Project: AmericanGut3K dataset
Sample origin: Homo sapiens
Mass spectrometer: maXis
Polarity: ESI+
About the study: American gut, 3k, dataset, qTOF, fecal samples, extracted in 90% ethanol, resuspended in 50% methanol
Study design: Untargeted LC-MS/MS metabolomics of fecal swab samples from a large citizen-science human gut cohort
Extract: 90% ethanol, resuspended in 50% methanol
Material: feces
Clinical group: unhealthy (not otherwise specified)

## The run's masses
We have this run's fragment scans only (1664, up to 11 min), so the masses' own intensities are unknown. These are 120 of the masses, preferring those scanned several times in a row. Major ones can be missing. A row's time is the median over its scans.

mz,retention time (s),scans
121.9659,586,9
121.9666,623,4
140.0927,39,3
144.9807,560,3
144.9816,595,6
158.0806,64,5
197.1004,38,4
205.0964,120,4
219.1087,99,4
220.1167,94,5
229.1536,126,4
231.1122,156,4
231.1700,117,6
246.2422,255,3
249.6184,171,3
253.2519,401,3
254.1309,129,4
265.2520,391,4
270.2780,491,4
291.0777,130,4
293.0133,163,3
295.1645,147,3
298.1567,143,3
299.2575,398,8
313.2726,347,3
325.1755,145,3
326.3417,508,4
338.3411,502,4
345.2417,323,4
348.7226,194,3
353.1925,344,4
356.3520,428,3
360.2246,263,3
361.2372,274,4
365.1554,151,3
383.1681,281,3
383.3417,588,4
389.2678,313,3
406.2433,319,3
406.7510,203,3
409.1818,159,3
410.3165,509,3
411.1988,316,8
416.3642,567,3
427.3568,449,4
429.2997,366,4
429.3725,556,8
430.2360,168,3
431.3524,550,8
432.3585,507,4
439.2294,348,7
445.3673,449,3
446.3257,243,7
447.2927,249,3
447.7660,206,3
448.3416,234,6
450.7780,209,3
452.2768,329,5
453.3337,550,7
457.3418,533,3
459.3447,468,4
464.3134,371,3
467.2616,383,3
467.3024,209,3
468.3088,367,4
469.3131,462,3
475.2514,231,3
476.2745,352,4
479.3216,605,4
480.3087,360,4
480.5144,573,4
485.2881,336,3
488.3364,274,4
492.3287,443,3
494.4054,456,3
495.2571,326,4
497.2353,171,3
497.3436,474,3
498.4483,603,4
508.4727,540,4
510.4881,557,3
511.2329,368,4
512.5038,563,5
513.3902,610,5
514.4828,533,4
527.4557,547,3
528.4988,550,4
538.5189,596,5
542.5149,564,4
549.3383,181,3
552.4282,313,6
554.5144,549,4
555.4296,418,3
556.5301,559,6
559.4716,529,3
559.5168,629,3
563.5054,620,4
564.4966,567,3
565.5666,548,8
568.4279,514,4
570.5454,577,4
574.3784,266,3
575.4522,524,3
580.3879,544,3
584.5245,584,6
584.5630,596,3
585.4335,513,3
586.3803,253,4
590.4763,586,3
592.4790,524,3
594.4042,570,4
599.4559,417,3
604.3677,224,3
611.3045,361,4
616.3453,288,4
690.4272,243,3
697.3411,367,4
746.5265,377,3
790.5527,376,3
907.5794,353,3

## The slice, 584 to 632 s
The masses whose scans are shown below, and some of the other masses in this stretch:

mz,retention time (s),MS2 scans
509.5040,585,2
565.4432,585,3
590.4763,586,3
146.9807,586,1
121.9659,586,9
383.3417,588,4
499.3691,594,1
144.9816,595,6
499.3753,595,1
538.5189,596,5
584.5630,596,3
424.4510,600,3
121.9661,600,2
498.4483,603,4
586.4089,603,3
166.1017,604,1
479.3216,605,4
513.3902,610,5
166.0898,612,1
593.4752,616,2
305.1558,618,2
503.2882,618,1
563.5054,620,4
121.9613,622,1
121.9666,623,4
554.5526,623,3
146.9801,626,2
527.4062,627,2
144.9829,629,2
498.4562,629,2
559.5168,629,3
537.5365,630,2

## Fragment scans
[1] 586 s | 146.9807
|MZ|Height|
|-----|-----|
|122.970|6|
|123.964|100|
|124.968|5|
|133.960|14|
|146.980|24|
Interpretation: Likely inorganic or metal-containing ion.

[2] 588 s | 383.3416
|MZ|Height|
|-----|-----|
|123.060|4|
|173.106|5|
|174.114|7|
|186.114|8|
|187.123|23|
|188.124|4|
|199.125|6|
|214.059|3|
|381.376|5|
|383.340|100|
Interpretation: Tentative composition C26H43N2+.

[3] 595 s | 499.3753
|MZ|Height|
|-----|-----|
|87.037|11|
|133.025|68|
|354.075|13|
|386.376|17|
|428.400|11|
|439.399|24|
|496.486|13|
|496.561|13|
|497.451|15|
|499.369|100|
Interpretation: Tentative composition C30H52NaO4+.

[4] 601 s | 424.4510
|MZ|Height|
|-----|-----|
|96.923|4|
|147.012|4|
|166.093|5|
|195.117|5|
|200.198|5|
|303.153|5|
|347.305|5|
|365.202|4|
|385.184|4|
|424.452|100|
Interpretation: Tentative composition C28H58NO+. This scan alone may not settle the call.

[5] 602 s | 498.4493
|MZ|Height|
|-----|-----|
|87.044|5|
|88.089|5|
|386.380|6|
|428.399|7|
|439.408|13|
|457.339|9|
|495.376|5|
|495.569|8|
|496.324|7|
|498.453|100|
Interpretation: Small ions: 87.044 C4H7O2+.

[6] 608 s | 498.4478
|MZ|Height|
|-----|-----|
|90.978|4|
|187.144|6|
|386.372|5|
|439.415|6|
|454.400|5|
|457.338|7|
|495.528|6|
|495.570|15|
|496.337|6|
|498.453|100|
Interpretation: Not annotated.

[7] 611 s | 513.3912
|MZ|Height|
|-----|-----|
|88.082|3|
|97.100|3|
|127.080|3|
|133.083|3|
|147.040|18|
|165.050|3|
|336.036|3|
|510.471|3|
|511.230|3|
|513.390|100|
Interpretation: Tentative composition C33H53O4+. This scan alone may not settle the call.

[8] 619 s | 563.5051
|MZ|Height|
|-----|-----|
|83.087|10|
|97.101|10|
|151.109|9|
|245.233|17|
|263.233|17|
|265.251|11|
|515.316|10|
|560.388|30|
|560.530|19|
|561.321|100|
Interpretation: Composition C36H67O4+; not identified further. This scan alone may not settle the call. Some main peaks are unassigned, so the spectrum may be mixed.

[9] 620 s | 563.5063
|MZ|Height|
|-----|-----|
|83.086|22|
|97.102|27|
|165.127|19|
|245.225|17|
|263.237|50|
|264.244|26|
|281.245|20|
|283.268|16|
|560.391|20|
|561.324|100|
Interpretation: Tentative composition C36H67O4+. This scan alone may not settle the call.

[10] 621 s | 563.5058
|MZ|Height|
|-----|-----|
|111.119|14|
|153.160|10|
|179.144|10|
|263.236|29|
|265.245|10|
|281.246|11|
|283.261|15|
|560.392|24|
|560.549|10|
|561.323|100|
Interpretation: Composition C36H67O4+; not identified further. This scan alone may not settle the call. Some main peaks are unassigned, so the spectrum may be mixed.

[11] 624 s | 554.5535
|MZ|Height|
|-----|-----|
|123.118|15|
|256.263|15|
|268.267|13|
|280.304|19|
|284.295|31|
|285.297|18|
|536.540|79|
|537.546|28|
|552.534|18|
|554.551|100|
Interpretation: Tentatively the lipid Cer 35:0;O2 (C35H71NO3, [M+H]+).

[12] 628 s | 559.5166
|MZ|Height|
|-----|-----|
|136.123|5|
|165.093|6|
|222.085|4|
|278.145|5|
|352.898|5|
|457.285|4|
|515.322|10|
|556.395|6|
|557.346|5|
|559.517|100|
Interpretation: Tentative composition C34H68N2NaO2+. Another ion of the same compound would help confirm this.

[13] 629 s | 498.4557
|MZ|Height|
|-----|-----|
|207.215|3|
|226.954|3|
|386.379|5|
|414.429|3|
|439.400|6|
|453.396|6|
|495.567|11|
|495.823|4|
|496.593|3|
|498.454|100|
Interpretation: Mass differences fit C2H7N to 453.396.

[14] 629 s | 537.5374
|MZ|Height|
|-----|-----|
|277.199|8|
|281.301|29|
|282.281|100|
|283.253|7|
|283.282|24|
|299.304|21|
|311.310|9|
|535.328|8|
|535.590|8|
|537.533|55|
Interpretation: Composition C34H69N2O2+; not identified further. This scan alone may not settle the call.

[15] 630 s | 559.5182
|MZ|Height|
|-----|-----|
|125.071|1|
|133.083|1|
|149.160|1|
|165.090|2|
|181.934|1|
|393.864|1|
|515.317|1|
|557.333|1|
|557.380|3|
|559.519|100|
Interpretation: Tentative composition C34H68N2NaO2+. Another ion of the same compound would help confirm this.

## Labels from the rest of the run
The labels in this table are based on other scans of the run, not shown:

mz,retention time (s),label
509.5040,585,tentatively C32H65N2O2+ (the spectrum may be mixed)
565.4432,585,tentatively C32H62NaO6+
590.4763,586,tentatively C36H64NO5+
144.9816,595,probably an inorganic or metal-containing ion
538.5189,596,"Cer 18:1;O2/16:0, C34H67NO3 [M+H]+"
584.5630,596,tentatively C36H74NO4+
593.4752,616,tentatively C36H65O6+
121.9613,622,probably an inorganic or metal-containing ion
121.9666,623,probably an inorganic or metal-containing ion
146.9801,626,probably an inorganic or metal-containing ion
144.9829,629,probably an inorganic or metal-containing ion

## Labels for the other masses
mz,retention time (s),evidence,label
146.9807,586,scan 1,probably an inorganic or metal-containing ion
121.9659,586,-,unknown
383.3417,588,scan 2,tentatively C26H43N2+
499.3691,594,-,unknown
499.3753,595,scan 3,tentatively C30H52NaO4+
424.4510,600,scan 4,tentatively C28H58NO+
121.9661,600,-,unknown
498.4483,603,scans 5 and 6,unknown
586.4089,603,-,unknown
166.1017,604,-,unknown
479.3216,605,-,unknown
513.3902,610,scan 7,tentatively C33H53O4+
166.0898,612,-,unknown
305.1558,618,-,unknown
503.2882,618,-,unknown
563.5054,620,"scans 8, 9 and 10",probably C36H67O4+ (the spectrum may be mixed)
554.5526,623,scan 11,"tentatively Cer 35:0;O2, C35H71NO3 [M+H]+"
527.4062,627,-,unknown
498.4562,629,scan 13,unknown
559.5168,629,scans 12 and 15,tentatively C34H68N2NaO2+
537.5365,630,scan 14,probably C34H69N2O2+